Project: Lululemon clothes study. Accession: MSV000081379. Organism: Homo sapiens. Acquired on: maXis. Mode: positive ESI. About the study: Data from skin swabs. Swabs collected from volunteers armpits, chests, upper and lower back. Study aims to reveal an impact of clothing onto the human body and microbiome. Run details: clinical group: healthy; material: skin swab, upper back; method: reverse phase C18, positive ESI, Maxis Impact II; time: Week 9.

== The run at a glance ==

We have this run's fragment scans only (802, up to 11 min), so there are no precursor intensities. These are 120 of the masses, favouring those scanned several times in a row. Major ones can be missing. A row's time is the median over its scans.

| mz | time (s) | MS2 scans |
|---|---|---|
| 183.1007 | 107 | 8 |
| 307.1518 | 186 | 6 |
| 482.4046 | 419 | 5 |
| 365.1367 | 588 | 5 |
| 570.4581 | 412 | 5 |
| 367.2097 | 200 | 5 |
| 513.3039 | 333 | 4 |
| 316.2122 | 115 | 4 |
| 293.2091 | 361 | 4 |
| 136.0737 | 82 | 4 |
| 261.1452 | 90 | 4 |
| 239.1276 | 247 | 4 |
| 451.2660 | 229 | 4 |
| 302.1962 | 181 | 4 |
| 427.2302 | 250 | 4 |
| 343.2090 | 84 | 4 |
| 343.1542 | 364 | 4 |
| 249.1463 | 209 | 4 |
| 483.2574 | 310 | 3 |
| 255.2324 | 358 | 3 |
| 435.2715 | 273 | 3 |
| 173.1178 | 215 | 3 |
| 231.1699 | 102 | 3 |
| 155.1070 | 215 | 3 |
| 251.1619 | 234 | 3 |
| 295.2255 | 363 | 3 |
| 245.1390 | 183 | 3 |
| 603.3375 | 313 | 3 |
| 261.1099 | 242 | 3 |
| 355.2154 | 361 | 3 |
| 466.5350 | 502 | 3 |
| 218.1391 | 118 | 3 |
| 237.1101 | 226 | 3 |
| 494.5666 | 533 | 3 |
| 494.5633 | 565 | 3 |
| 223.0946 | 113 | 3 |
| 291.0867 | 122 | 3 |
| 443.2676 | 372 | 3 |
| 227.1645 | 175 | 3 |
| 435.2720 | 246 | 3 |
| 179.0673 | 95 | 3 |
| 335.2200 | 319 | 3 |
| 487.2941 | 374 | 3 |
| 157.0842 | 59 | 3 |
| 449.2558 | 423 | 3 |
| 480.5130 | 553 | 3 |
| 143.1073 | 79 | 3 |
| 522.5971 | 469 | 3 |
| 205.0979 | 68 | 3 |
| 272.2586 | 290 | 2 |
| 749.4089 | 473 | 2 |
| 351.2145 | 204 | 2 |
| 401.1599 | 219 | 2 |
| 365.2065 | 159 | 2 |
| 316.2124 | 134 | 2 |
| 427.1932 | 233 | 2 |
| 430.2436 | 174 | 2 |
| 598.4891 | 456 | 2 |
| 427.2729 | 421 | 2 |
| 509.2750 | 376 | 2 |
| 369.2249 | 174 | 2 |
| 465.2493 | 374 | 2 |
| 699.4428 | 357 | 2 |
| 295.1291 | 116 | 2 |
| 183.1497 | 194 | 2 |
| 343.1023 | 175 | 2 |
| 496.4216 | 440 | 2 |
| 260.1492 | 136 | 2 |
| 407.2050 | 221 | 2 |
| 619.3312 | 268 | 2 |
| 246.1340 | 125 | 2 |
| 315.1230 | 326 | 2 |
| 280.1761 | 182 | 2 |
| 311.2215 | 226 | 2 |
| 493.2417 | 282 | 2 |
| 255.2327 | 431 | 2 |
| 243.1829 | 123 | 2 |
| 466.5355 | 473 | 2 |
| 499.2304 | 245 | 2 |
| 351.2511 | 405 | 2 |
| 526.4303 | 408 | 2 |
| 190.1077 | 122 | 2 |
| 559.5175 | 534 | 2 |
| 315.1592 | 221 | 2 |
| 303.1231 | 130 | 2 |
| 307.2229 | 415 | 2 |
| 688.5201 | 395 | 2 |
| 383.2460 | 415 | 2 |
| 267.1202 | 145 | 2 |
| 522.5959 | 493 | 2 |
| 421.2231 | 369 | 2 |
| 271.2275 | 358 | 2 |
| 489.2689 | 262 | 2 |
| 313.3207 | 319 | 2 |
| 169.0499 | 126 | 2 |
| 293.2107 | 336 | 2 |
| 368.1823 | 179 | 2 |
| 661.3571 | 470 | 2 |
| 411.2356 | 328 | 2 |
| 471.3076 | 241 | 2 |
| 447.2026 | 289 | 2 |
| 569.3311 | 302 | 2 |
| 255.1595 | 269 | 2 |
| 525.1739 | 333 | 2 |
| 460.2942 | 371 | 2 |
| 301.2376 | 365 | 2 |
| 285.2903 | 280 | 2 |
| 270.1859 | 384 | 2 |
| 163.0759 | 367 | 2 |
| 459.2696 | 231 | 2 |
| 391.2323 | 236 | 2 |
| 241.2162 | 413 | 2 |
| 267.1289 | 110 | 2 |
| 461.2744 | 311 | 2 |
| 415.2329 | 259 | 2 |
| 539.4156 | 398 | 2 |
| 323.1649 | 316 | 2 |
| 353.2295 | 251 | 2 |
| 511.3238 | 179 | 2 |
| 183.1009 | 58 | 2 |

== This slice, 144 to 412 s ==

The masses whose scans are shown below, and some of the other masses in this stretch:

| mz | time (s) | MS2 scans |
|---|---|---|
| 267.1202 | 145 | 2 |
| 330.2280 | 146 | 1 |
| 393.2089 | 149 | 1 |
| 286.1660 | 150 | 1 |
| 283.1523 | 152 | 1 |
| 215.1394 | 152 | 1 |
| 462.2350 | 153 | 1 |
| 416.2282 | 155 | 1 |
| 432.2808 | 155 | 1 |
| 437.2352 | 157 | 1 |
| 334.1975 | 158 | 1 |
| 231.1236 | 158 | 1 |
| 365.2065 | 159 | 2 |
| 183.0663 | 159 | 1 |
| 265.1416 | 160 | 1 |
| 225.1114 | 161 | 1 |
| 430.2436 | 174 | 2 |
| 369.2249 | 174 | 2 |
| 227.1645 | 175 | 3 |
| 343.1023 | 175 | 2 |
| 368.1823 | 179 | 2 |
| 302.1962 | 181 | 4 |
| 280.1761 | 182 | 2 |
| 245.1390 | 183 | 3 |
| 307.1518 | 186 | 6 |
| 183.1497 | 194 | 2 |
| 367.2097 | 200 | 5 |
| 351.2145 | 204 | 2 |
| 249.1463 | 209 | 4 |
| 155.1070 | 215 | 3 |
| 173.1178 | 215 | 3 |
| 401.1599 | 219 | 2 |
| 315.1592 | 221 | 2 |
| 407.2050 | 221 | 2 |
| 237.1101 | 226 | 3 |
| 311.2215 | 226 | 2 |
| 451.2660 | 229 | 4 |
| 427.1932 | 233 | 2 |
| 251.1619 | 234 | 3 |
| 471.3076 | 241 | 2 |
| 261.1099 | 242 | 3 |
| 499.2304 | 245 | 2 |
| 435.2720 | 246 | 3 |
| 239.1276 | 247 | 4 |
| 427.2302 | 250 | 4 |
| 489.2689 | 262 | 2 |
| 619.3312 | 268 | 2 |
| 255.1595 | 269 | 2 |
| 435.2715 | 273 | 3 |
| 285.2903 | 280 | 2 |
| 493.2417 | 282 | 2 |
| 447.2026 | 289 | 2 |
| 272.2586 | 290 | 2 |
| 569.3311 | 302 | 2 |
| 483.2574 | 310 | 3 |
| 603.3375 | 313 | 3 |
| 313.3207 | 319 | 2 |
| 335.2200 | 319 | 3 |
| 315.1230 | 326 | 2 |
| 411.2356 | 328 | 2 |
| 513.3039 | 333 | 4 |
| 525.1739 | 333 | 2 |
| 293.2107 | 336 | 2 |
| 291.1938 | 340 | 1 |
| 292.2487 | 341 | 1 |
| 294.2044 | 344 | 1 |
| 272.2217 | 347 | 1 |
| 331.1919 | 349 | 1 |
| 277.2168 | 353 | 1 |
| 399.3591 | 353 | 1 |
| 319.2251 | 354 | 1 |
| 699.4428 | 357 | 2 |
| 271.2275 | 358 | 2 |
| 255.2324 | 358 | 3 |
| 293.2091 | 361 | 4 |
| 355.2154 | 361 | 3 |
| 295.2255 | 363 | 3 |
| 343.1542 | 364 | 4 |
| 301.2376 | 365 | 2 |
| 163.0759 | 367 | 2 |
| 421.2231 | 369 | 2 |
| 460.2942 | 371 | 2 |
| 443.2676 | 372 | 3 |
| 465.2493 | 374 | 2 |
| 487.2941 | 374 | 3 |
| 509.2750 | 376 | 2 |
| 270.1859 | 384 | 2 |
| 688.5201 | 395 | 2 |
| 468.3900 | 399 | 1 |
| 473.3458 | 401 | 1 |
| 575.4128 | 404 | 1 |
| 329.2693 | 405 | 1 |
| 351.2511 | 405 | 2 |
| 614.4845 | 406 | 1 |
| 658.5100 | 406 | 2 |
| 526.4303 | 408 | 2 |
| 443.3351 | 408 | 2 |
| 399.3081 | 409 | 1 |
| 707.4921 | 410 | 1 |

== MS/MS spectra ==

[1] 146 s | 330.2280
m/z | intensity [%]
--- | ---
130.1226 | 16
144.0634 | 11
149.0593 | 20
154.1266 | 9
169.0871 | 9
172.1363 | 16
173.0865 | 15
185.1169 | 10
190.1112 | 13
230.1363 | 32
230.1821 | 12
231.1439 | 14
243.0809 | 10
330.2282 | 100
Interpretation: Tentative composition C17H32NO5+. A better scan would help confirm this.

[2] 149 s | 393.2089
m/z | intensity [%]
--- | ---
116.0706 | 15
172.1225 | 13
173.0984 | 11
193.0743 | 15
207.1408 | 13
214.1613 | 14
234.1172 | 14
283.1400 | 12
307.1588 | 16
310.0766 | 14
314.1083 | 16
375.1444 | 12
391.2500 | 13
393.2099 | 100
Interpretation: Tentative composition C16H34NaO9+. This ion alone may not settle the call. Some main peaks are unassigned, so the spectrum may be mixed.

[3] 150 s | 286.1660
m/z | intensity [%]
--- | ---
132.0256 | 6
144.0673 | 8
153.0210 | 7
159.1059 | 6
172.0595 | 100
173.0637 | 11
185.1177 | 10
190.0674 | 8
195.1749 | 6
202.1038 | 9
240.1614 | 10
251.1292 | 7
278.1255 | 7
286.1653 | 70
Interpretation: C14H24NO5+; most likely C14H23NO5 as [M+H]+. No structure assigned. Estimated probability 0.90. Class: Carboxylic acids and derivatives. A better scan would help confirm this.
Annotated peaks:
144.0673 C6H10NO3+
172.0595 C7H10NO4+
185.1177 C10H17O3+
195.1749 C13H23O+ (loss of CHNO4)
240.1614 C13H22NO3+ (loss of CH2O2)
251.1292 C14H19O4+ (loss of H2O + NH3)
286.1653 C14H24NO5+ precursor

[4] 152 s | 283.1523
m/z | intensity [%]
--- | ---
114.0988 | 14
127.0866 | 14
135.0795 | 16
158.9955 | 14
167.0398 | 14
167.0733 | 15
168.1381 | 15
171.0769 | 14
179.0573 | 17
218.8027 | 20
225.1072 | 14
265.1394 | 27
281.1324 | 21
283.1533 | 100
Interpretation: Tentative composition C15H23O5+. A better scan would help confirm this. Some main peaks are unassigned, so the spectrum may be mixed.

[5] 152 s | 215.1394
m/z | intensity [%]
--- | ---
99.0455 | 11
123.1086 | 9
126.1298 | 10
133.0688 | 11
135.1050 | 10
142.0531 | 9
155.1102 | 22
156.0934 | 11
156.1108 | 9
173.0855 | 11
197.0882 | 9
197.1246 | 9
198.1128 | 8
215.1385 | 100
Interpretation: Ion formula C10H19N2O3+; adduct and structure open. A better scan would help confirm this.

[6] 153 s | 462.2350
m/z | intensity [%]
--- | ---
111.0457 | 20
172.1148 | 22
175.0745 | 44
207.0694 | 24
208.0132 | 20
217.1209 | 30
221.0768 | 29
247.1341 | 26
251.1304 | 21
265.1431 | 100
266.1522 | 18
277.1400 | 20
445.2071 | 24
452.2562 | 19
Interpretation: Tentative composition C21H36NO10+. A better scan would help confirm this. Estimated probability 0.79.
Annotated peaks:
111.0457 C6H7O2+
175.0745 C11H11O2+
217.1209 C14H17O2+
247.1341 C15H19O3+
265.1431 C15H21O4+
266.1522 C18H20NO+
445.2071 C21H33O10+ (loss of NH3)

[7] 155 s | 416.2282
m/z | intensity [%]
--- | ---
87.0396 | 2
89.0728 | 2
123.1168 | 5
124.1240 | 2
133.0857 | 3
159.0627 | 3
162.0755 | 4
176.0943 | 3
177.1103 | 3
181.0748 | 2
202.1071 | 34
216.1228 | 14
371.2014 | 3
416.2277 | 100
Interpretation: C20H34NO8+; most likely C20H33NO8 as [M+H]+. No structure assigned. A better scan would help confirm this. Estimated probability 0.91.
Annotated peaks:
123.1168 C9H15+
133.0857 C6H13O3+
162.0755 C6H12NO4+
177.1103 C8H17O4+
202.1071 C9H16NO4+
216.1228 C10H18NO4+
416.2277 C20H34NO8+ precursor
Structure candidates for C20H33NO8 [M+H]+, most likely first:
COC(=O)CCC(=O)OCCN1C(C)(C)CC(OC(=O)CCC(=O)O)CC1(C)C (in silico) 0.16
not listed 0.84

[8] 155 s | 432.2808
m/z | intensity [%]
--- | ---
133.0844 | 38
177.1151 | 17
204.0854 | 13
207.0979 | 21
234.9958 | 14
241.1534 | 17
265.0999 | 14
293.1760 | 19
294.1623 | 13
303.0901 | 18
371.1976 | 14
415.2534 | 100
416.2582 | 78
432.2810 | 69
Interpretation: Ion formula C18H42NO10+; adduct and structure open. A better scan would help confirm this.

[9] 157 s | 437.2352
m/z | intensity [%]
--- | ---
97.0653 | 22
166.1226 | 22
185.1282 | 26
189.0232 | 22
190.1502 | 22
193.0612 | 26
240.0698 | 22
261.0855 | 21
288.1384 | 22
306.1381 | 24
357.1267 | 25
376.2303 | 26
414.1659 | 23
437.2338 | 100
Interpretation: Tentative composition C18H38NaO10+. This ion alone may not settle the call.

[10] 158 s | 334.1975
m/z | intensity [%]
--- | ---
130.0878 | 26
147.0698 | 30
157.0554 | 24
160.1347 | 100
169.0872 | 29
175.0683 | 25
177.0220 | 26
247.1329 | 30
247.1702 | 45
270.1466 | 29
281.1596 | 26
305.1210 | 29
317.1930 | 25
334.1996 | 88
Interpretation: C14H28N3O6+; most likely C14H27N3O6 as [M+H]+. No structure assigned. Estimated probability 0.92. Class: Polypeptides. A better scan would help confirm this.
Annotated peaks:
130.0878 C6H12NO2+
160.1347 C8H18NO2+
169.0872 C9H13O3+
270.1466 C12H20N3O4+
334.1996 C14H28N3O6+ precursor
Structure candidates for C14H27N3O6 [M+H]+, most likely first:
CCOC(=O)C(CC(C)C)NC(=O)C(CO)NC(=O)C(N)CO (in silico) 0.11
not listed 0.89

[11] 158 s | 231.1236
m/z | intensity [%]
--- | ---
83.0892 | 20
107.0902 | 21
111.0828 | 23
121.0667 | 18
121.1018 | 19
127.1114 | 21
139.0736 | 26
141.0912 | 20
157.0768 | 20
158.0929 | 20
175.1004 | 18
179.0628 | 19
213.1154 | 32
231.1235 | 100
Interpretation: Tentative composition C11H19O5+. A better scan would help confirm this.

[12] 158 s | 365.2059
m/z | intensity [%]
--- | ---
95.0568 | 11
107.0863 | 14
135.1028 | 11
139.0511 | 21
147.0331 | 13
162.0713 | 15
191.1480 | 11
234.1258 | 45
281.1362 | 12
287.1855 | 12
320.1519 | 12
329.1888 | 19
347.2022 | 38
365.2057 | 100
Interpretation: By mass alone: 107.0863 C8H11+.

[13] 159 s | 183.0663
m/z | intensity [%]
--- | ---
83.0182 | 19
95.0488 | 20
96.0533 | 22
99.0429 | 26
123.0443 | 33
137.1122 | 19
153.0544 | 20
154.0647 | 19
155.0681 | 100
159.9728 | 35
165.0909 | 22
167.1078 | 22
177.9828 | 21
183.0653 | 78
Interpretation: C9H11O4+; most likely C9H10O4 as [M+H]+. No structure assigned.

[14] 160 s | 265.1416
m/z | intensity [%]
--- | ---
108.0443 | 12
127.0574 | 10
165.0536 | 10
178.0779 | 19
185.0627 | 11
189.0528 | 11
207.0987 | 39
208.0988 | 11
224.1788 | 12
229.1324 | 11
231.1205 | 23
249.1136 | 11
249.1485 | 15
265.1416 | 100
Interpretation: Tentative composition C15H21O4+. A better scan would help confirm this.

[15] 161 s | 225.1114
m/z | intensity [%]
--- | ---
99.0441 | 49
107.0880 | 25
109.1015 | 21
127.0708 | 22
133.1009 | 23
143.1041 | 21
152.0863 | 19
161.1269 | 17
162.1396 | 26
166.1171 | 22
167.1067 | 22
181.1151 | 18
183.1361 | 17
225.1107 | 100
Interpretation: Tentative composition C12H17O4+. The call may need more than this one scan. Some main peaks are unassigned, so the spectrum may be mixed.

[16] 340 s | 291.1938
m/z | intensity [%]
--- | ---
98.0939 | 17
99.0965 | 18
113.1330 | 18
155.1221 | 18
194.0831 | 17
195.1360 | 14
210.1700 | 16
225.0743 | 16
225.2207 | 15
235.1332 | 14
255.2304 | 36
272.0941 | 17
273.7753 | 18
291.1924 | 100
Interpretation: Tentative composition C16H28NaO3+. This ion alone may not settle the call.

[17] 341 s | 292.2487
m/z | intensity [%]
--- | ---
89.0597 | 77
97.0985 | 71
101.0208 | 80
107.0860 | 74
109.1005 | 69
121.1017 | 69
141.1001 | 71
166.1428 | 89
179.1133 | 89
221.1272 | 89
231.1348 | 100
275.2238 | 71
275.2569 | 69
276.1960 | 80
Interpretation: Losses from the precursor: NH3 to 275.2238. By mass alone: 89.0597 C4H9O2+.

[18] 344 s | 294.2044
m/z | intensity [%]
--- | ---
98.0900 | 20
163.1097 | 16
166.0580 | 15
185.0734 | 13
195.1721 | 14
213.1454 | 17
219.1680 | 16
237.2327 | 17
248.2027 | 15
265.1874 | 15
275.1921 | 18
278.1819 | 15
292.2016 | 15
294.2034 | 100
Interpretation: Ion formula C15H29NNaO3+; adduct and structure open. This ion alone may not settle the call.

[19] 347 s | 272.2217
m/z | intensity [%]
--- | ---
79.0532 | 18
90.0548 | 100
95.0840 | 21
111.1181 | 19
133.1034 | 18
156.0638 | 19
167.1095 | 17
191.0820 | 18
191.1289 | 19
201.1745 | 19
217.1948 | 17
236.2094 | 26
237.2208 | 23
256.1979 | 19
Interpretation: C15H30NO3+; most likely C15H29NO3 as [M+H]+. No structure assigned.

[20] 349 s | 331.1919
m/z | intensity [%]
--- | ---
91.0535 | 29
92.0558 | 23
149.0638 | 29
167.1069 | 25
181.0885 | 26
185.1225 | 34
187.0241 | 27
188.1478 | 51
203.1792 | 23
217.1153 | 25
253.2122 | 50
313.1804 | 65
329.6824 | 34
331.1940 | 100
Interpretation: Tentative composition C20H27O4+. A better scan would help confirm this. Some main peaks are unassigned, so the spectrum may be mixed.

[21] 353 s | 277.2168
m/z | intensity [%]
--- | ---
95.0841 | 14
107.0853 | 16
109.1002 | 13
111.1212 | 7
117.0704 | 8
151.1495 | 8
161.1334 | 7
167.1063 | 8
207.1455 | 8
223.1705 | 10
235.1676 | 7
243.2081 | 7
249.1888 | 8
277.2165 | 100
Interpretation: Tentative composition C18H29O2+.

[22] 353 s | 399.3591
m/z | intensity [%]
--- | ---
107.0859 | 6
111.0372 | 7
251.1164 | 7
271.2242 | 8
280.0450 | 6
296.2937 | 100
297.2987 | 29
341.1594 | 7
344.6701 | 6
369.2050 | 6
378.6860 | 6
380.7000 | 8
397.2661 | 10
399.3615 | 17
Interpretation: Tentative composition C23H47N2O3+. Estimated probability 0.65.
Annotated peaks:
107.0859 C8H11+
271.2242 C16H31O3+
296.2937 C19H38NO+
399.3615 C23H47N2O3+ precursor
Structure candidates for C23H46N2O3 [M+H]+, most likely first:
pendecamaine, CCCCCCCCCCCCCCCC(=O)NCCC[N+](C)(C)CC(=O)[O-] 0.50
not listed 0.50

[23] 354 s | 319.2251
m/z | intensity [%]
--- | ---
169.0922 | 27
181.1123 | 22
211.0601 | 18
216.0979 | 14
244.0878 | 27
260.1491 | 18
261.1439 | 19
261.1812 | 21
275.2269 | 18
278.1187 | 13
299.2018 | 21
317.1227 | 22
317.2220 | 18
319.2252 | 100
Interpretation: Tentative composition C20H31O3+. A better scan would help confirm this. Some main peaks are unassigned, so the spectrum may be mixed.

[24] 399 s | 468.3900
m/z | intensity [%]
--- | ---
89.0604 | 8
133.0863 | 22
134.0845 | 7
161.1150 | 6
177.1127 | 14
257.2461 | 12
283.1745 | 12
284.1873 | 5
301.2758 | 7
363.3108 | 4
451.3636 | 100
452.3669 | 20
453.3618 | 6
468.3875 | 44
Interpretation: Tentatively Hexaethylene glycol monododecyl ether, CCCCCCCCCCCCOCCOCCOCCOCCOCCOCCO or a related isomer (C24H50O7, [M+NH4]+). Estimated probability 0.67. Class: Organooxygen compounds.
Annotated peaks:
257.2461 C16H33O2+
283.1745 C12H27O7+
363.3108 C20H43O5+
451.3636 C24H51O7+ (loss of NH3)
468.3875 C24H54NO7+ precursor

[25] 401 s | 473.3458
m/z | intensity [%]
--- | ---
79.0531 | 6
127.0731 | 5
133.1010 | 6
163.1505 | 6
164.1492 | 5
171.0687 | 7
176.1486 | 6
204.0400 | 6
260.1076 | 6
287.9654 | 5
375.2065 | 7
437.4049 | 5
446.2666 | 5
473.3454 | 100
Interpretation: Appears at about the same time as scan 24, and the two masses fit one molecule, C24H50O7, as [M+NH4]+ there and [M+Na]+ here. The ion is then C24H50NaO7+.

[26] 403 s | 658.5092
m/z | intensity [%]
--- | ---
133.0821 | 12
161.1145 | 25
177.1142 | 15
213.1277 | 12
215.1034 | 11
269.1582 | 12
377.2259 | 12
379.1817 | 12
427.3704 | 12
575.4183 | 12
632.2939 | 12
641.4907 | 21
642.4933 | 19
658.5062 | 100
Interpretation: Ion formula C33H72NO11+; adduct and structure open. A better scan would help confirm this.

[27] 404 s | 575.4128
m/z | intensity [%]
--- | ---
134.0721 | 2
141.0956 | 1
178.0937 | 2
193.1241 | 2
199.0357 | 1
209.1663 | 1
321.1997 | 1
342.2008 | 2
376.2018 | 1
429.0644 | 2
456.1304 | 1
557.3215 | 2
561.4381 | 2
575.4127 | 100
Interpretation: Ion formula C29H60NaO9+; adduct and structure open. This ion alone may not settle the call.

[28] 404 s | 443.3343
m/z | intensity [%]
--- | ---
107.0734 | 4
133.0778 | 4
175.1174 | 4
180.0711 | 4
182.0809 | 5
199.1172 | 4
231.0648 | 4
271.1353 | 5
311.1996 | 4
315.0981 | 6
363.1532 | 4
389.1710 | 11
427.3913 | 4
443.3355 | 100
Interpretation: Tentative composition C23H48NaO6+. This ion alone may not settle the call.

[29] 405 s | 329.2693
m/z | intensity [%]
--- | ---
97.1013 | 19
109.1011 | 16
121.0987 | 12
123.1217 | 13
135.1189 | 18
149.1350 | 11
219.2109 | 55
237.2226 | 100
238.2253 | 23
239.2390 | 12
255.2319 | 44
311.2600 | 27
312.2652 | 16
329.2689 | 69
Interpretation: A weak lead: MG 16:1, C19H36O4, [M+H]+. Estimated probability 0.57.
Annotated peaks:
97.1013 C7H13+
109.1011 C8H13+
219.2109 C16H27+
237.2226 C16H29O+ (loss of C3H8O3)
239.2390 C16H31O+ (loss of C3H6O3)
255.2319 C16H31O2+ (loss of C3H6O2)
311.2600 C19H35O3+ (loss of H2O)
329.2689 C19H37O4+ precursor

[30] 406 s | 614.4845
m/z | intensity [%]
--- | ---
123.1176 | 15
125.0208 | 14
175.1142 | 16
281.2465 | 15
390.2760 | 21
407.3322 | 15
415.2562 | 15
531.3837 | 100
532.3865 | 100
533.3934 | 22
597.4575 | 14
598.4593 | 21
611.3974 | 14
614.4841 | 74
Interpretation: Tentative composition C31H68NO10+. A better scan would help confirm this.

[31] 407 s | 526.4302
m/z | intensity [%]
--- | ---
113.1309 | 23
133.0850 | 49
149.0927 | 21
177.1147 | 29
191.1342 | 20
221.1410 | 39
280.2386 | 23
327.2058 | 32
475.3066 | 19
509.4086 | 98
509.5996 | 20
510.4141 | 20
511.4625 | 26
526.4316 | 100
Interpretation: Tentative composition C27H60NO8+. A better scan would help confirm this.

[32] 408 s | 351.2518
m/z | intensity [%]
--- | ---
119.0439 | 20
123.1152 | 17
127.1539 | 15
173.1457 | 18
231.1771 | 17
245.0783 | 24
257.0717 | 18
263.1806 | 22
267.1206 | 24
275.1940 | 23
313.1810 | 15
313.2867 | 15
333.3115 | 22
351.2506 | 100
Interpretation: Comes out with scan 29, and the two masses fit one molecule, C19H36O4, as [M+H]+ there and [M+Na]+ here. That would make the ion C19H36NaO4+.

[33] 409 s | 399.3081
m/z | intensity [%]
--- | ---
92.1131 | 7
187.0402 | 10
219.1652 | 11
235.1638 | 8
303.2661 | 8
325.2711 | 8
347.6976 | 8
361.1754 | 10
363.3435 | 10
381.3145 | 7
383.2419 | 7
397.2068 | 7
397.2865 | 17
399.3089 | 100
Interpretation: Ion formula C21H44NaO5+; adduct and structure open. This ion alone may not settle the call.

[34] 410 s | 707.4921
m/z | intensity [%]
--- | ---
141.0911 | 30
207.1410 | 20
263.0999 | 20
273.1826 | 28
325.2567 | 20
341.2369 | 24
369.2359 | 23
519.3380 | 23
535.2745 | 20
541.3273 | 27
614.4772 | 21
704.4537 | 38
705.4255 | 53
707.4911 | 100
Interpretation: Tentative composition C35H72NaO12+. This ion alone may not settle the call.

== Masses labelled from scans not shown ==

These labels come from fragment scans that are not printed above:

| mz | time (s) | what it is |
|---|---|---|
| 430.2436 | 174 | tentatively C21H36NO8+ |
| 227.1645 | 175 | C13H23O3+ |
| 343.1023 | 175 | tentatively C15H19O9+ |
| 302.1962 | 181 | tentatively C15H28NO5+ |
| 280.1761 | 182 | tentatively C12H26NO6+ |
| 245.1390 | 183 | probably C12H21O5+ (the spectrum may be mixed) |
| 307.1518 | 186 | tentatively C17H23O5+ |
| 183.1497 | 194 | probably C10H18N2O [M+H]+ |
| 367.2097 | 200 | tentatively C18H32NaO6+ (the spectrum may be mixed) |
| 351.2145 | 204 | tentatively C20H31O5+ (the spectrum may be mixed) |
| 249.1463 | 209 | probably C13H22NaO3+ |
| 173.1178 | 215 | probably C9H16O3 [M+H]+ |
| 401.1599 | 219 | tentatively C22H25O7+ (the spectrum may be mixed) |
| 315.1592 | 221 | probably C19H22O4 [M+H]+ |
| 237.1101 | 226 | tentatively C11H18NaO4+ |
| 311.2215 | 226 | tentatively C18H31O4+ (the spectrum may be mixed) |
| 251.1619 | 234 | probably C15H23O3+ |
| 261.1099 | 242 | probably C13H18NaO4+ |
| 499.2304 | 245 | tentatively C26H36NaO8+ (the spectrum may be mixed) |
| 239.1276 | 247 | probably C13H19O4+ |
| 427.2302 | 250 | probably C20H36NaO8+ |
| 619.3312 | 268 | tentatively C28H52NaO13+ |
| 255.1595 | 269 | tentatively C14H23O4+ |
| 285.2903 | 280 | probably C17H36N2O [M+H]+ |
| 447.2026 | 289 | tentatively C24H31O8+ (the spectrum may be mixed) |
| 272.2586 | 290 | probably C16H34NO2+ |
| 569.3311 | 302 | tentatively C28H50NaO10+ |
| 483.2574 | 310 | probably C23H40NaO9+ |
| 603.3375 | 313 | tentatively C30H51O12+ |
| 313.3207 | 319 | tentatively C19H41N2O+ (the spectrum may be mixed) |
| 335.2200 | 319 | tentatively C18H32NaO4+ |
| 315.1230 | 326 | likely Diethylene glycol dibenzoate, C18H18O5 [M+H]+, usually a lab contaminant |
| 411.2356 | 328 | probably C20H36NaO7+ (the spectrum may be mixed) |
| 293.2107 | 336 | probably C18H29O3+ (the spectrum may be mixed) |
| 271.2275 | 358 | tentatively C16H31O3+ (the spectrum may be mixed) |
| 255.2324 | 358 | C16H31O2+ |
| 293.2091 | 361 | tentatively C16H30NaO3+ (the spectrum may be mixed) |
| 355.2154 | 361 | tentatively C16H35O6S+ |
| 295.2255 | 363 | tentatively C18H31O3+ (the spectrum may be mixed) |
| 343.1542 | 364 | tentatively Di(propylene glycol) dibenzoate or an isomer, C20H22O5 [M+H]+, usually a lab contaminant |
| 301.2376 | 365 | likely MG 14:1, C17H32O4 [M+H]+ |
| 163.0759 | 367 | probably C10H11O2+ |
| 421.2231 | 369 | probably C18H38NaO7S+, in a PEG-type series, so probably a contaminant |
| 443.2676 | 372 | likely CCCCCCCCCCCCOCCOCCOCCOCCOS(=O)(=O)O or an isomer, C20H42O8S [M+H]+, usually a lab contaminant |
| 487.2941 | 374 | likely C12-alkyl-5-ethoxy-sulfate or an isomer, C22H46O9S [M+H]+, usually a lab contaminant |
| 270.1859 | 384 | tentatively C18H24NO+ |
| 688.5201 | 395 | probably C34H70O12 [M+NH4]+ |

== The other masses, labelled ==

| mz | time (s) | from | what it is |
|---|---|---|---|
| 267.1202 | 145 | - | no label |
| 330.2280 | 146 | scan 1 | tentatively C17H32NO5+ |
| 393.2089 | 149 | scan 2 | tentatively C16H34NaO9+ (the spectrum may be mixed) |
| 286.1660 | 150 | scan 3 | probably C14H23NO5 [M+H]+ |
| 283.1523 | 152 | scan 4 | tentatively C15H23O5+ (the spectrum may be mixed) |
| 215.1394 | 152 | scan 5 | probably C10H19N2O3+ |
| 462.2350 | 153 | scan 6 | tentatively C21H36NO10+ |
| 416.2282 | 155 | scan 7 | probably C20H33NO8 [M+H]+ |
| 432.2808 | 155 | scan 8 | probably C18H42NO10+ |
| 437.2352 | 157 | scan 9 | tentatively C18H38NaO10+ |
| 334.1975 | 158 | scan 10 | probably C14H27N3O6 [M+H]+ |
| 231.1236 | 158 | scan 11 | tentatively C11H19O5+ |
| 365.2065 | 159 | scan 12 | no label |
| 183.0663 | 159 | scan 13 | probably C9H10O4 [M+H]+ |
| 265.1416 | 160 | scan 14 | tentatively C15H21O4+ |
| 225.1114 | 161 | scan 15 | tentatively C12H17O4+ (the spectrum may be mixed) |
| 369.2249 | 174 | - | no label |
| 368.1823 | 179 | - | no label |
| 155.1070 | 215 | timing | probably [M+H-H2O]+ of the molecule that gives 173.1178 (C9H16O3) |
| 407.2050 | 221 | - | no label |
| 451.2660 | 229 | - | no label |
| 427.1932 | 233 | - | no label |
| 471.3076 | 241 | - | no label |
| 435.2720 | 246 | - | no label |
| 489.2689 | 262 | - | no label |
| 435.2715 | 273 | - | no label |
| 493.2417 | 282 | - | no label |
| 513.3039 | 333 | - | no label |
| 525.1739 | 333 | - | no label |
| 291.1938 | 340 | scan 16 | tentatively C16H28NaO3+ |
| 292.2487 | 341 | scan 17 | no label |
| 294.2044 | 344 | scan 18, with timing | probably [M+Na]+ of the molecule that gives 272.2217 (C15H29NO3) |
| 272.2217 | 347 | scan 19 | probably C15H29NO3 [M+H]+ |
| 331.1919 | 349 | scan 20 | tentatively C20H27O4+ (the spectrum may be mixed) |
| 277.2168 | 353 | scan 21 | tentatively C18H29O2+ |
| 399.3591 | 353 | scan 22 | tentatively C23H47N2O3+ |
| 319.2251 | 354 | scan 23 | tentatively C20H31O3+ (the spectrum may be mixed) |
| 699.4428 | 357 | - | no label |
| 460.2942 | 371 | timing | probably [M+NH4]+ of the molecule that gives 443.2676 (likely CCCCCCCCCCCCOCCOCCOCCOCCOS(=O)(=O)O or an isomer), usually a lab contaminant |
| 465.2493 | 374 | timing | probably [M+Na]+ of the molecule that gives 443.2676 (likely CCCCCCCCCCCCOCCOCCOCCOCCOS(=O)(=O)O or an isomer), usually a lab contaminant |
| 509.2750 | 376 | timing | probably [M+Na]+ of the molecule that gives 487.2941 (likely C12-alkyl-5-ethoxy-sulfate or an isomer), usually a lab contaminant |
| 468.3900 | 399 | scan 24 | tentatively Hexaethylene glycol monododecyl ether or an isomer, C24H50O7 [M+NH4]+, usually a lab contaminant |
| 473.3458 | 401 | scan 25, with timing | probably [M+Na]+ of the molecule that gives 468.3900 (tentatively Hexaethylene glycol monododecyl ether or an isomer), usually a lab contaminant |
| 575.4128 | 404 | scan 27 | probably C29H60NaO9+ |
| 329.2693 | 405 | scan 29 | tentatively MG 16:1, C19H36O4 [M+H]+ |
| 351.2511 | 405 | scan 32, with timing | probably [M+Na]+ of the molecule that gives 329.2693 (tentatively MG 16:1) |
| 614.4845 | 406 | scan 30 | tentatively C31H68NO10+, in a PEG-type series, so probably a contaminant |
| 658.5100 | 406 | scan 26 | probably C33H72NO11+, in a PEG-type series, so probably a contaminant |
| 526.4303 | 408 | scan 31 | tentatively C27H60NO8+, in a PEG-type series, so probably a contaminant |
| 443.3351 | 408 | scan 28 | tentatively C23H48NaO6+ |
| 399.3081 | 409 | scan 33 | probably C21H44NaO5+ |
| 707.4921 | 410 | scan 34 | tentatively C35H72NaO12+ |

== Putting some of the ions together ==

- At 215 s, 2 masses probably come from one molecule, C9H16O3: 173.1178 [M+H]+ and 155.1070 [M+H-H2O]+.
- At 347 s, 2 masses probably come from one molecule, C15H29NO3: 272.2217 [M+H]+ and 294.2044 [M+Na]+.
- At 372 s, 3 masses probably come from one molecule, likely CCCCCCCCCCCCOCCOCCOCCOCCOS(=O)(=O)O or an isomer (C20H42O8S), usually a lab contaminant: 443.2676 [M+H]+, 465.2493 [M+Na]+ and 460.2942 [M+NH4]+.
- At 374 s, 2 masses probably come from one molecule, likely C12-alkyl-5-ethoxy-sulfate or an isomer (C22H46O9S), usually a lab contaminant: 487.2941 [M+H]+ and 509.2750 [M+Na]+.
- At 399 s, 2 masses probably come from one molecule, tentatively Hexaethylene glycol monododecyl ether or an isomer (C24H50O7), usually a lab contaminant: 468.3900 [M+NH4]+ and 473.3458 [M+Na]+.
- At 405 s, 2 masses probably come from one molecule, tentatively MG 16:1 (C19H36O4): 329.2693 [M+H]+ and 351.2511 [M+Na]+.